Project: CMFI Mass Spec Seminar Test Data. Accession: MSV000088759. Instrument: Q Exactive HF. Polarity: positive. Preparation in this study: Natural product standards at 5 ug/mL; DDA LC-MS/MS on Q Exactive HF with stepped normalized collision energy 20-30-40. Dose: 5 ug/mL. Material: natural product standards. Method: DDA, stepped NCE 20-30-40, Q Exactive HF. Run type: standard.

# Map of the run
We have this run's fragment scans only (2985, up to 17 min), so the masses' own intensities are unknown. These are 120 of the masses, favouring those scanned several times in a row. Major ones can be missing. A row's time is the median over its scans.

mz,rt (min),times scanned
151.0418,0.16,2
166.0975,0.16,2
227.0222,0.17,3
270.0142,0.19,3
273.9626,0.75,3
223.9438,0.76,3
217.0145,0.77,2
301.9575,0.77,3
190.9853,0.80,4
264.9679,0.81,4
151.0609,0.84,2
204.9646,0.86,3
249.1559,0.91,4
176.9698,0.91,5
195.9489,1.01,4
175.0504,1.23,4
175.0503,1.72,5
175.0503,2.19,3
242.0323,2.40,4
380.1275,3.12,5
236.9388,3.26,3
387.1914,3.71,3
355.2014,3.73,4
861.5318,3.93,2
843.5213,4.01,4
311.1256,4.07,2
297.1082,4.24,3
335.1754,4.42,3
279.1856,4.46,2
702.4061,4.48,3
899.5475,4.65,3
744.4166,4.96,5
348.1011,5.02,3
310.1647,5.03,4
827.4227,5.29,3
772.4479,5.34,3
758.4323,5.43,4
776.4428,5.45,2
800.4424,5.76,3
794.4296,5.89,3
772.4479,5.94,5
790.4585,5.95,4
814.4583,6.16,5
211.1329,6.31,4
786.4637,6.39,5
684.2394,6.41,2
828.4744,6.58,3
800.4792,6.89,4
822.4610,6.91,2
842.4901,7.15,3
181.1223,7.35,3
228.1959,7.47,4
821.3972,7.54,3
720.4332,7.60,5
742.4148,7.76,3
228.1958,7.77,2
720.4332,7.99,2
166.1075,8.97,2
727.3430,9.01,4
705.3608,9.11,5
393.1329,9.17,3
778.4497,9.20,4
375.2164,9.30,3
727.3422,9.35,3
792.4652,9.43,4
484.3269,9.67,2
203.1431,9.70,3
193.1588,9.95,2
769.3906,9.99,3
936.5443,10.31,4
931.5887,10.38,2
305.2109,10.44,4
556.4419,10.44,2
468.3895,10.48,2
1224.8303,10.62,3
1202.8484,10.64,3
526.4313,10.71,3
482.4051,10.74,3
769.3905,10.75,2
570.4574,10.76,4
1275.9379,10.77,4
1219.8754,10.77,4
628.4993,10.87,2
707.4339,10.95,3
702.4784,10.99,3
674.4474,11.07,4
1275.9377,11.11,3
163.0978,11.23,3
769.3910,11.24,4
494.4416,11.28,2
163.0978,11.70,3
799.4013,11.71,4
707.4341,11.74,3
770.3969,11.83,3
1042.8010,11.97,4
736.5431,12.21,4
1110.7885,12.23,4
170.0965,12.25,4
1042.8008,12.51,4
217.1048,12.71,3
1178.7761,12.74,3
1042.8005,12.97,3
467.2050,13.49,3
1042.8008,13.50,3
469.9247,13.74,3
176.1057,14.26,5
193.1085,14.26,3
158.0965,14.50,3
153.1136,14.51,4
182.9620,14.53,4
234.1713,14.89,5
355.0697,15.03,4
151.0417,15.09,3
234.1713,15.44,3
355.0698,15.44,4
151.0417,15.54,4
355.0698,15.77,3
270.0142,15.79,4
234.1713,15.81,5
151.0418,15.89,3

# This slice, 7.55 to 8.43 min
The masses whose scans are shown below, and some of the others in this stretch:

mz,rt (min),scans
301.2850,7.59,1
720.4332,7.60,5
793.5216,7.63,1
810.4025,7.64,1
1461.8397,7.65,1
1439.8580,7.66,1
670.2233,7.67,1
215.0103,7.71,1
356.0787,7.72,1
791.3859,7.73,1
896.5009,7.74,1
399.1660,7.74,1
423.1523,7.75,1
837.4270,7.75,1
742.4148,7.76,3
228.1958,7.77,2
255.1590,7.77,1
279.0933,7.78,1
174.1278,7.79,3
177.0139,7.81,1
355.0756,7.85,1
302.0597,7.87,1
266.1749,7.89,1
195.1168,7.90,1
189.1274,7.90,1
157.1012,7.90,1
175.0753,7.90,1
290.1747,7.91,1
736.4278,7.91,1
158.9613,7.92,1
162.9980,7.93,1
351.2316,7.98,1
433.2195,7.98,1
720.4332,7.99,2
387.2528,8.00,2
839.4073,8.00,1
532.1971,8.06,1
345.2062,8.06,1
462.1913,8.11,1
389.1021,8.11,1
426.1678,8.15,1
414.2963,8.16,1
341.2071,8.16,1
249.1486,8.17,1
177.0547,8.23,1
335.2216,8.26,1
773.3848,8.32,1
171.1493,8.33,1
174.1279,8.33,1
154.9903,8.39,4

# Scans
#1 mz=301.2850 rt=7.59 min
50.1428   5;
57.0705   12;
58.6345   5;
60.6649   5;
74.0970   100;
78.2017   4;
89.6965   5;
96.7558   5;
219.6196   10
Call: Tentative composition C17H37N2O2+.
Peak formulas, by exact mass: 57.0705 C4H9+; 74.0970 C4H12N+

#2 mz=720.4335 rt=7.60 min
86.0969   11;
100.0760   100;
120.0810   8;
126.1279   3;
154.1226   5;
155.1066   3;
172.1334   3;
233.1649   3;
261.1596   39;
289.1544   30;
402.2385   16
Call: Likely Carfilzomib, CC(C)CC(NC(=O)C(CCc1ccccc1)NC(=O)CN1CCOCC1)C(=O)NC(Cc1ccccc1)C(=O)NC(CC(C)C)C(=O)C1(C)CO1 or a close isomer (C40H57N5O7, [M+H]+). Likely class: Polypeptides.
Peak formulas, by exact mass: 86.0969 C5H12N+; 100.0760 C5H10NO+; 120.0810 C8H10N+; 154.1226 C9H16NO+; 261.1596 C15H21N2O2+; 289.1544 C16H21N2O3+; 402.2385 C22H32N3O4+

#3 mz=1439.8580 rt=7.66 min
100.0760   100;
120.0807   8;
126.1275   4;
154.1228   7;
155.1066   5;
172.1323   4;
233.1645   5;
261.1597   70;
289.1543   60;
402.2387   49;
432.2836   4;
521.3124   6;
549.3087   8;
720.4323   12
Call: Appears at about the same time as scan 2, and the two masses fit one molecule, C40H57N5O7, as [M+H]+ there and [2M+H]+ here. So this ion is probably C80H115N10O14+.
Peak formulas, by exact mass: 100.0760 C5H10NO+; 120.0807 C8H10N+; 154.1228 C9H16NO+; 155.1066 C9H15O2+; 233.1645 C14H21N2O+; 261.1597 C15H21N2O2+; 289.1543 C16H21N2O3+; 402.2387 C22H32N3O4+

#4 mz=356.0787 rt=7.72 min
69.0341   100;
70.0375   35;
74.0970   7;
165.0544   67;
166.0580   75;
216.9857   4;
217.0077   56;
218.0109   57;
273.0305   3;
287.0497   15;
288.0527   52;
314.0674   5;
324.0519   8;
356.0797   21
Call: Reads as metal adduct ion.

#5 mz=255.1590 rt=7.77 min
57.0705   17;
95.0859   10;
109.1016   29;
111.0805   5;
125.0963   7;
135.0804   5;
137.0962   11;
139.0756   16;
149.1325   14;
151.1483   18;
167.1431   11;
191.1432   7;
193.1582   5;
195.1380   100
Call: C14H23O4+; most likely C14H22O4 as [M+H]+. No structure assigned.
Peak formulas, by exact mass: 57.0705 C4H9+ (C10H14O4 lost); 95.0859 C7H11+ (C7H12O4 lost); 109.1016 C8H13+ (C6H10O4 lost); 111.0805 C7H11O+ (C7H12O3 lost); 125.0963 C8H13O+ (C6H10O3 lost); 135.0804 C9H11O+ (C5H12O3 lost); 137.0962 C9H13O+ (C5H10O3 lost); 139.0756 C8H11O2+ (C6H12O2 lost); 149.1325 C11H17+ (C3H6O4 lost); 151.1483 C11H19+ (C3H4O4 lost); 167.1431 C11H19O+ (C3H4O3 lost); 191.1432 C13H19O+ (CH2O2 + H2O lost); 193.1582 C13H21O+ (CH2O3 lost); 195.1380 C12H19O2+ (C2H4O2 lost)

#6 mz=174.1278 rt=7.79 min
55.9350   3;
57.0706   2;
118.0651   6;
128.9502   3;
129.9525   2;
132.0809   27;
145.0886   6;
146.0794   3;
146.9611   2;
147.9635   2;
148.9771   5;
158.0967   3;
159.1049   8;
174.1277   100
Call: Likely 2,2,4-Trimethyl-1,2-dihydroquinoline, CC1=CC(C)(C)Nc2ccccc21 (C12H15N, [M+H]+). Likely class: Quinolines and derivatives.
Possible structures for C12H15N [M+H]+ (probability): 2,2,4-Trimethyl-1,2-dihydroquinoline, CC1=CC(C)(C)Nc2ccccc21: 88%; something else: 12%
Peak formulas, by exact mass: 57.0706 C4H9+ (C8H7N lost); 118.0651 C8H8N+ (C4H8 lost); 132.0809 C9H10N+ (C3H6 lost); 145.0886 C10H11N+•; 158.0967 C11H12N+ (CH4 lost); 159.1049 C11H13N+•; 174.1277 C12H16N+ (precursor)

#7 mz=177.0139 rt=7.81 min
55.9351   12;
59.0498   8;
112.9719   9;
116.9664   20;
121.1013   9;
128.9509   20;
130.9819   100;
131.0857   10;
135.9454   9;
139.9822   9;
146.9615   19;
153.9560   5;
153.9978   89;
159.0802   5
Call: Reads as inorganic or metal-containing ion.

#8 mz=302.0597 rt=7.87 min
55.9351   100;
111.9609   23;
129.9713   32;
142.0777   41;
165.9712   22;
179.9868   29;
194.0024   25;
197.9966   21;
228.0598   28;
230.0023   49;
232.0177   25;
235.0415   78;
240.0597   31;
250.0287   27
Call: Probably not a sample metabolite as such: iron adduct ion, FeC15H18O3+.

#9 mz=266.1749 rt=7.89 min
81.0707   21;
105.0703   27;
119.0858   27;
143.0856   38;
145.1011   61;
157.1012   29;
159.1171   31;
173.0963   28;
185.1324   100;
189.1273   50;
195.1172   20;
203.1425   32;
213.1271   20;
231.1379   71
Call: C15H24NO3+; most likely C15H20O3 as [M+NH4]+. No structure assigned. Likely class: Prenol lipids.
Possible structures for C15H20O3 [M+NH4]+ (probability): parthenolide, C=C1C(=O)OC2C1CCC(C)=CCCC1(C)OC21: 29%; C=C1C(=O)OC2CC(C)C(CCC(C)=O)=CCC12: 4%; something else: 67%
Peak formulas, by exact mass: 81.0707 C6H9+ (C9H15NO3 lost); 105.0703 C8H9+ (C7H15NO3 lost); 119.0858 C9H11+ (C6H13NO3 lost); 143.0856 C11H11+; 145.1011 C11H13+ (C4H11NO3 lost); 157.1012 C12H13+; 159.1171 C12H15+ (C3H9NO3 lost); 173.0963 C12H13O+; 185.1324 C14H17+; 189.1273 C13H17O+ (C2H7NO2 lost); 195.1172 C15H15+; 203.1425 C14H19O+ (CH5NO2 lost); 213.1271 C15H17O+ (2 H2O + NH3 lost); 231.1379 C15H19O2+ (H2O + NH3 lost)

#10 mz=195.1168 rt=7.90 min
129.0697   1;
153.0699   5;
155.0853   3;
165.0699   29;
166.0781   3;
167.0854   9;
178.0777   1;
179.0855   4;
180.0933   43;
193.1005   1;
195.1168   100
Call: Composition C15H15+; not identified further.
Peak formulas, by exact mass: 153.0699 C12H9+ (C3H6 lost); 155.0853 C12H11+ (C3H4 lost); 165.0699 C13H9+ (C2H6 lost); 167.0854 C13H11+ (C2H4 lost); 179.0855 C14H11+ (CH4 lost); 180.0933 C14H12+•; 195.1168 C15H15+ (precursor)

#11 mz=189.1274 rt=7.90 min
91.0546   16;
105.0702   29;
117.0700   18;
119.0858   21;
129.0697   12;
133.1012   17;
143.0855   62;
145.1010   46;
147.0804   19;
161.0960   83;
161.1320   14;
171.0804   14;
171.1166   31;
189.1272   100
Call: Composition C13H17O+; not identified further.
Peak formulas, by exact mass: 91.0546 C7H7+ (C6H10O lost); 105.0702 C8H9+ (C5H8O lost); 117.0700 C9H9+ (C4H8O lost); 119.0858 C9H11+ (C4H6O lost); 129.0697 C10H9+ (C3H8O lost); 133.1012 C10H13+ (C3H4O lost); 143.0855 C11H11+ (C2H6O lost); 145.1010 C11H13+ (C2H4O lost); 147.0804 C10H11O+ (C3H6 lost); 161.0960 C11H13O+ (C2H4 lost); 161.1320 C12H17+ (CO lost); 171.1166 C13H15+ (H2O lost); 189.1272 C13H17O+ (precursor)

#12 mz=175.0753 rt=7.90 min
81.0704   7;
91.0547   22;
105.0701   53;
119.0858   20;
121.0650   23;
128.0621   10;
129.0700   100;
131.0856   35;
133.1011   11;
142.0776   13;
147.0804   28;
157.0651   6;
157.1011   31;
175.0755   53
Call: Composition C11H11O2+; not identified further.
Peak formulas, by exact mass: 91.0547 C7H7+ (C4H4O2 lost); 105.0701 C8H9+ (C3H2O2 lost); 119.0858 C9H11+ (C2O2 lost); 121.0650 C8H9O+ (C3H2O lost); 128.0621 C10H8+•; 129.0700 C10H9+ (CH2O2 lost); 131.0856 C10H11+ (CO2 lost); 147.0804 C10H11O+ (CO lost); 157.0651 C11H9O+ (H2O lost); 175.0755 C11H11O2+ (precursor)

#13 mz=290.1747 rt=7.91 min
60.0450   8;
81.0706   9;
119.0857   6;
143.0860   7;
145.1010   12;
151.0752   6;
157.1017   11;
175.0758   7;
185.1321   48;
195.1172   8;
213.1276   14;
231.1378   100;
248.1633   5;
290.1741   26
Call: Composition C17H24NO3+; not identified further.
Peak formulas, by exact mass: 60.0450 C2H6NO+; 81.0706 C6H9+; 119.0857 C9H11+ (C8H13NO3 lost); 143.0860 C11H11+ (C6H13NO3 lost); 145.1010 C11H13+ (C6H11NO3 lost); 151.0752 C9H11O2+ (C8H13NO lost); 157.1017 C12H13+ (C5H11NO3 lost); 175.0758 C11H11O2+ (C6H13NO lost); 185.1321 C14H17+ (C3H7NO3 lost); 195.1172 C15H15+; 213.1276 C15H17O+ (C2H7NO2 lost); 231.1378 C15H19O2+ (C2H5NO lost); 290.1741 C17H24NO3+ (precursor)

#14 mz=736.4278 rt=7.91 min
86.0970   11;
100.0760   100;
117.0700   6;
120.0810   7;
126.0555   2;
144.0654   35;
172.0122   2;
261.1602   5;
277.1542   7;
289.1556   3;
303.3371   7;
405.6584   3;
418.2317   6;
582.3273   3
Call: C40H58N5O8+; most likely C40H57N5O8 as [M+H]+. No structure assigned.
Possible structures (probability): CC(C)CC(NC(=O)C(CCc1ccccc1)NC(=O)C[N+]1([O-])CCOCC1)C(=O)NC(Cc1ccccc1)C(=O)NC(CC(C)C)C(=O)C1(C)CO1 as [M+H]+ (in silico): 12%; CC(C)CC(NC(=O)C(CCc1ccccc1)NC(=O)CN1CCOCC1)C(=O)NC(Cc1ccccc1)C(=O)NC(CC(C)C)C(=O)C1(CO)CO1 as [M+H]+: 4%; COC(=O)C=CC(CC(C)C)NC(=O)C(Cc1ccccc1)NC(=O)C(CC(C)C)NC(=O)C(CCc1ccccc1)NC(=O)C[N+]1([O-])CCOCC1 as [M+H]+ (in silico): 3%; CC(C)CC(NC(=O)C(CCc1ccccc1)NC(=O)C[N+]1([O-])CCOCC1)C(=O)NC(Cc1ccccc1)C(=O)NC(CC(C)C)C(=O)C(C)(O)CO as [M+H-H2O]+ (in silico): 3%; something else: 78%
Peak formulas, by exact mass: 86.0970 C5H12N+; 100.0760 C5H10NO+; 117.0700 C9H9+; 120.0810 C8H10N+; 144.0654 C6H10NO3+; 261.1602 C15H21N2O2+; 277.1542 C15H21N2O3+

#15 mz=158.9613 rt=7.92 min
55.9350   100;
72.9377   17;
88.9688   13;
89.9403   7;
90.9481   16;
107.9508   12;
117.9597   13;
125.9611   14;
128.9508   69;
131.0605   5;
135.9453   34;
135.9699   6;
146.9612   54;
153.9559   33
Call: Reads as salt cluster ion.

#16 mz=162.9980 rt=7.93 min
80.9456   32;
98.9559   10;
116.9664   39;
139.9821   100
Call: Reads as inorganic or metal-containing ion.

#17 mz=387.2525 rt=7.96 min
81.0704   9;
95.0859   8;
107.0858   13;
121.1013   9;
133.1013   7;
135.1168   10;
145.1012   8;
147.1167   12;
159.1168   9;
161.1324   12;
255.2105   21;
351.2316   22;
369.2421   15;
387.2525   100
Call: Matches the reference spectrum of Bufalin. Formula C24H34O4, ion [M+H]+, structure c1cc(=O)occ1C1CCC2(O)C3CCC4CC(O)CCC4(C)C3CCC12C. Compound class: Lipids and lipid-like molecules > Steroids and steroid derivatives.
Peak formulas, by exact mass: 81.0704 C6H9+; 95.0859 C7H11+; 107.0858 C8H11+; 121.1013 C9H13+; 133.1013 C10H13+; 135.1168 C10H15+; 145.1012 C11H13+; 147.1167 C11H15+; 159.1168 C12H15+; 161.1324 C12H17+; 255.2105 C19H27+ (C5H8O4 lost); 351.2316 C24H31O2+ (2 H2O lost); 369.2421 C24H33O3+ (H2O lost); 387.2525 C24H35O4+ (precursor)

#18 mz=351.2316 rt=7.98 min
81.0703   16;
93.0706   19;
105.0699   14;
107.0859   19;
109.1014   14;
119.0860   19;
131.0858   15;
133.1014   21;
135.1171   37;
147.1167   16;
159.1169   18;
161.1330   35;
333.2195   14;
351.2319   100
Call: Elutes with scan 17, and the two masses fit one molecule, C24H34O4, as [M+H]+ there and [M+H-2H2O]+ here. The ion is then C24H31O2+.
Peak formulas, by exact mass: 81.0703 C6H9+; 93.0706 C7H9+; 105.0699 C8H9+; 107.0859 C8H11+; 109.1014 C8H13+; 119.0860 C9H11+; 131.0858 C10H11+; 133.1014 C10H13+; 135.1171 C10H15+; 147.1167 C11H15+; 159.1169 C12H15+ (C12H16O2 lost); 161.1330 C12H17+ (C12H14O2 lost); 351.2319 C24H31O2+ (precursor)

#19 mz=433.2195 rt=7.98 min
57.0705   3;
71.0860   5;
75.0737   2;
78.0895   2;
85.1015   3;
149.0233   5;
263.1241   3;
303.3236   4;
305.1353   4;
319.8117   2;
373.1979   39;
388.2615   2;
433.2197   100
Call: Tentatively Forskolin, C=CC1(C)CC(=O)C2(O)C(C)(O1)C(OC(C)=O)C(O)C1C(C)(C)CCC(O)C12C (C22H34O7, [M+Na]+). Likely class: Prenol lipids.
Possible structures for C22H34O7 [M+Na]+ (probability): Forskolin, C=CC1(C)CC(=O)C2(O)C(C)(O1)C(OC(C)=O)C(O)C1C(C)(C)CCC(O)C12C: 65%; Isoforskolin, C=CC1(C)CC(=O)C2(O)C(C)(O1)C(O)C(OC(C)=O)C1C(C)(C)CCC(O)C12C: 15%; something else: 20%
Peak formulas, by exact mass: 57.0705 C4H9+; 71.0860 C5H11+; 85.1015 C6H13+; 149.0233 C8H5O3+; 305.1353 C15H22NaO5+ (C7H12O2 lost); 373.1979 C20H30NaO5+ (C2H4O2 lost); 433.2197 C22H34NaO7+ (precursor)

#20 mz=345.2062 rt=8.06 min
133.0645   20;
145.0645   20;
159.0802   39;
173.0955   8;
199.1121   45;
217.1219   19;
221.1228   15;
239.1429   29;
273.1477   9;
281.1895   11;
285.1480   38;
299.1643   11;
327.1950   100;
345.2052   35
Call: C21H29O4+; most likely C21H28O4 as [M+H]+. No structure assigned.
Possible structures for C21H28O4 [M+H]+ (probability): Methyl 15-hydroxy-7-oxodehydroabietate, COC(=O)C1(C)CCCC2(C)c3ccc(C(C)(C)O)cc3C(=O)CC12: 8%; CC(C)c1cc2c(cc1C(=O)O)C1(C)CCCC(C)(C(=O)O)C1CC2: 7%; CC12CCC3c4ccc(O)cc4CCC3C1C(CCC(=O)O)CC2O: 4%; CCC(C)(O)c1ccc2c(c1)C(=O)CC1C(C)(C(=O)O)CCCC21C (in silico): 3%; something else: 78%
Peak formulas, by exact mass: 133.0645 C9H9O+; 145.0645 C10H9O+; 159.0802 C11H11O+ (C10H18O3 lost); 173.0955 C12H13O+ (C9H16O3 lost); 199.1121 C14H15O+ (C7H14O3 lost); 217.1219 C14H17O2+ (C7H12O2 lost); 239.1429 C17H19O+ (C4H10O3 lost); 281.1895 C20H25O+ (CH2O2 + H2O lost); 285.1480 C18H21O3+ (C3H8O lost); 299.1643 C19H23O3+ (C2H6O lost); 327.1950 C21H27O3+ (H2O lost); 345.2052 C21H29O4+ (precursor)

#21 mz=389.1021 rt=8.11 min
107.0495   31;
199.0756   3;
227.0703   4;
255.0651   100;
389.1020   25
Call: C23H17O6+; most likely C23H16O6 as [M+H]+. No structure assigned. Likely class: Isoflavonoids.
Peak formulas, by exact mass: 107.0495 C7H7O+; 255.0651 C15H11O4+ (C8H6O2 lost); 389.1020 C23H17O6+ (precursor)

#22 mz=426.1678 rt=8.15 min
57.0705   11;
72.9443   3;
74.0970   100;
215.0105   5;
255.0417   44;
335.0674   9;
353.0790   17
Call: Fragments with one fitting formula: 74.0970 C4H12N+. Formula candidates: C20H29NO7P+ 0.26. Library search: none.

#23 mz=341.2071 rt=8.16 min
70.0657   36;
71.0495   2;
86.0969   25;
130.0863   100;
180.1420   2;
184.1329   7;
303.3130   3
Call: C17H29N2O5+; most likely C17H28N2O5 as [M+H]+. No structure assigned. Likely class: Carboxylic acids and derivatives.
Peak formulas, by exact mass: 70.0657 C4H8N+; 86.0969 C5H12N+; 130.0863 C6H12NO2+; 184.1329 C10H18NO2+ (C7H11NO3 lost)

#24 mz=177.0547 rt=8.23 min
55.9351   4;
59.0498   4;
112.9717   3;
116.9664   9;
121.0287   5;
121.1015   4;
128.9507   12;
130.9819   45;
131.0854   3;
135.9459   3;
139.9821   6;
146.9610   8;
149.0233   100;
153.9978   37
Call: Tentatively Monoethyl phthalate, CCOC(=O)c1ccccc1C(=O)O (C10H10O4, [M+H-H2O]+).
Possible structures for C10H10O4 [M+H-H2O]+ (probability): Monoethyl phthalate, CCOC(=O)c1ccccc1C(=O)O: 61%; something else: 39%
Peak formulas, by exact mass: 121.0287 C7H5O2+ (C3H4O lost); 149.0233 C8H5O3+ (C2H4 lost)

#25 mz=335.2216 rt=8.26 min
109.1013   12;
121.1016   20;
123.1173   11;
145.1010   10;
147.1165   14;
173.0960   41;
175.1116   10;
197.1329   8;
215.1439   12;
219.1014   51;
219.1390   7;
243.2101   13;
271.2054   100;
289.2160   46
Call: C20H31O4+; most likely C20H30O4 as [M+H]+. No structure assigned.
Peak formulas, by exact mass: 109.1013 C8H13+; 121.1016 C9H13+; 123.1173 C9H15+; 145.1010 C11H13+ (C9H18O4 lost); 147.1165 C11H15+ (C9H16O4 lost); 173.0960 C12H13O+ (C8H18O3 lost); 175.1116 C12H15O+ (C8H16O3 lost); 215.1439 C15H19O+ (C5H12O3 lost); 219.1014 C13H15O3+ (C7H16O lost); 219.1390 C14H19O2+ (C6H12O2 lost); 243.2101 C18H27+ (C2H4O4 lost); 271.2054 C19H27O+ (CH2O2 + H2O lost); 289.2160 C19H29O2+ (CH2O2 lost)

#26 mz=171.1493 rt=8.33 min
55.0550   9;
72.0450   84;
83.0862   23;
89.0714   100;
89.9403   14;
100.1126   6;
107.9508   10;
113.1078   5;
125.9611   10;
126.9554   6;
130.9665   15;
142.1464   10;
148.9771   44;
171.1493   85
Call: C9H19N2O+; most likely C9H18N2O as [M+H]+. No structure assigned.
Possible structures for C9H18N2O [M+H]+ (probability): 3-Cyclohexyl-1,1-dimethylurea, CN(C)C(=O)NC1CCCCC1: 49%; something else: 51%
Peak formulas, by exact mass: 55.0550 C4H7+ (C5H12N2O lost); 72.0450 C3H6NO+ (C6H13N lost); 83.0862 C6H11+ (C3H8N2O lost); 89.0714 C3H9N2O+ (C6H10 lost); 100.1126 C6H14N+ (C3H5NO lost); 113.1078 C6H13N2+ (C3H6O lost); 171.1493 C9H19N2O+ (precursor)

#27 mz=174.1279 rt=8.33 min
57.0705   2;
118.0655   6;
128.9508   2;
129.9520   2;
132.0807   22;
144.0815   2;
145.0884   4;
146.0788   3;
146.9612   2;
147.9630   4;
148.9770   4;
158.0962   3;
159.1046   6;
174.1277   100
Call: Likely 2,2,4-Trimethyl-1,2-dihydroquinoline, CC1=CC(C)(C)Nc2ccccc21 (C12H15N, [M+H]+). Likely class: Quinolines and derivatives.
Possible structures for C12H15N [M+H]+ (probability): 2,2,4-Trimethyl-1,2-dihydroquinoline, CC1=CC(C)(C)Nc2ccccc21: 89%; something else: 11%
Peak formulas, by exact mass: 57.0705 C4H9+ (C8H7N lost); 118.0655 C8H8N+ (C4H8 lost); 132.0807 C9H10N+ (C3H6 lost); 144.0815 C10H10N+ (C2H6 lost); 145.0884 C10H11N+•; 158.0962 C11H12N+ (CH4 lost); 159.1046 C11H13N+•; 174.1277 C12H16N+ (precursor)

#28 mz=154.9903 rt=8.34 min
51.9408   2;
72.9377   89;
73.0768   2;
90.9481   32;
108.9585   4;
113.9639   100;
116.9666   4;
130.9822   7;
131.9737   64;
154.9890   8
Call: Reads as inorganic or metal-containing ion.

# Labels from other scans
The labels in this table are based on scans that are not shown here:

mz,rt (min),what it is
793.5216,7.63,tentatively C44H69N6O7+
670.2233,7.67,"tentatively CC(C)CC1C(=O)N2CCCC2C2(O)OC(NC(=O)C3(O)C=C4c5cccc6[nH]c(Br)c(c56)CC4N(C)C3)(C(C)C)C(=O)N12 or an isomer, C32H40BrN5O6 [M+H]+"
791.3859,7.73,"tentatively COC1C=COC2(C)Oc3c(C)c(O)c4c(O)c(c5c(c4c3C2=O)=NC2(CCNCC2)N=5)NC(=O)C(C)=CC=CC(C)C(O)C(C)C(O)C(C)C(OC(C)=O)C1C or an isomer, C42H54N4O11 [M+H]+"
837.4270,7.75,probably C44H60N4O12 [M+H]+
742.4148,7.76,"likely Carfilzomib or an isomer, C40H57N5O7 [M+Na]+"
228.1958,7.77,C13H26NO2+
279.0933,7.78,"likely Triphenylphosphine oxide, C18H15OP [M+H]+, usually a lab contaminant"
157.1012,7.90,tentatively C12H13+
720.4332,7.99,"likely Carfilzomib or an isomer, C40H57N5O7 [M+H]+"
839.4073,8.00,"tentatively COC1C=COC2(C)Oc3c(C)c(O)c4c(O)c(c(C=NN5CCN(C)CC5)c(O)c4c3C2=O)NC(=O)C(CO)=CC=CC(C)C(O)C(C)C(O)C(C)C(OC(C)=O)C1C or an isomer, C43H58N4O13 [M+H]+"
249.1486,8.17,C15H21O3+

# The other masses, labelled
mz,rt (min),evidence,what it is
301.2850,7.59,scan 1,tentatively C17H37N2O2+
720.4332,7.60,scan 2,"likely Carfilzomib or an isomer, C40H57N5O7 [M+H]+"
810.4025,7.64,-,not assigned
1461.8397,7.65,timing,probably [2M+Na]+ of the molecule that gives 720.4332 (likely Carfilzomib or an isomer)
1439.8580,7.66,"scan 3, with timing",probably [2M+H]+ of the molecule that gives 720.4332 (likely Carfilzomib or an isomer)
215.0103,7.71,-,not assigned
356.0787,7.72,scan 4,probably a metal adduct ion
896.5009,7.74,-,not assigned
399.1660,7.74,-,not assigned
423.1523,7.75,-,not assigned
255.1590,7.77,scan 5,probably C14H22O4 [M+H]+
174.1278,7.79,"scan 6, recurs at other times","likely 2,2,4-Trimethyl-1,2-dihydroquinoline, C12H15N [M+H]+, usually a lab contaminant (perhaps background, or a peak's tail)"
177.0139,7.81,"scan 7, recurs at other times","probably an inorganic or metal-containing ion (perhaps background, or a peak's tail)"
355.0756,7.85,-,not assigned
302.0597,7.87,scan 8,probably an iron adduct ion
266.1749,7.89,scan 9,probably C15H20O3 [M+NH4]+
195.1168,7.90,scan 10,C15H15+
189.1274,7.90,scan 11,C13H17O+
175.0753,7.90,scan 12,C11H11O2+
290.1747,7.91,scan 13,C17H24NO3+
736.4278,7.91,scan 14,probably C40H57N5O8 [M+H]+
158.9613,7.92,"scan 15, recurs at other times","probably a salt cluster ion (perhaps background, or a peak's tail)"
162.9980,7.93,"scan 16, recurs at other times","probably an inorganic or metal-containing ion (perhaps background, or a peak's tail)"
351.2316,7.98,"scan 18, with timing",probably [M+H-2H2O]+ of the molecule that gives 387.2528 (putatively Bufalin)
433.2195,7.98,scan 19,"tentatively Forskolin, C22H34O7 [M+Na]+"
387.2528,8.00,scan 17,"putatively Bufalin, C24H34O4 [M+H]+"
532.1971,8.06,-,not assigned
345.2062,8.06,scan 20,probably C21H28O4 [M+H]+
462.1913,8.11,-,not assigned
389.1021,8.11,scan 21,probably C23H16O6 [M+H]+
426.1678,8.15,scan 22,not assigned
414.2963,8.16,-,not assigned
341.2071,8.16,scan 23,probably C17H28N2O5 [M+H]+
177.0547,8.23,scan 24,"tentatively Monoethyl phthalate, C10H10O4 [M+H-H2O]+, usually a lab contaminant"
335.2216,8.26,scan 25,probably C20H30O4 [M+H]+
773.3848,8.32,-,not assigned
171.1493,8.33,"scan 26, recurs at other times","probably C9H18N2O [M+H]+ (perhaps background, or a peak's tail)"
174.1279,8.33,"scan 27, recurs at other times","likely 2,2,4-Trimethyl-1,2-dihydroquinoline, C12H15N [M+H]+, usually a lab contaminant (perhaps background, or a peak's tail)"
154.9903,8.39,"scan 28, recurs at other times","probably an inorganic or metal-containing ion (perhaps background, or a peak's tail)"

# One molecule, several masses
- At 7.60 min, 3 masses probably come from one molecule, likely Carfilzomib or an isomer (C40H57N5O7): 720.4332 [M+H]+, 1439.8580 [2M+H]+ and 1461.8397 [2M+Na]+.
- At 8.00 min, 2 masses probably come from one molecule, putatively Bufalin (C24H34O4): 387.2528 [M+H]+ and 351.2316 [M+H-2H2O]+.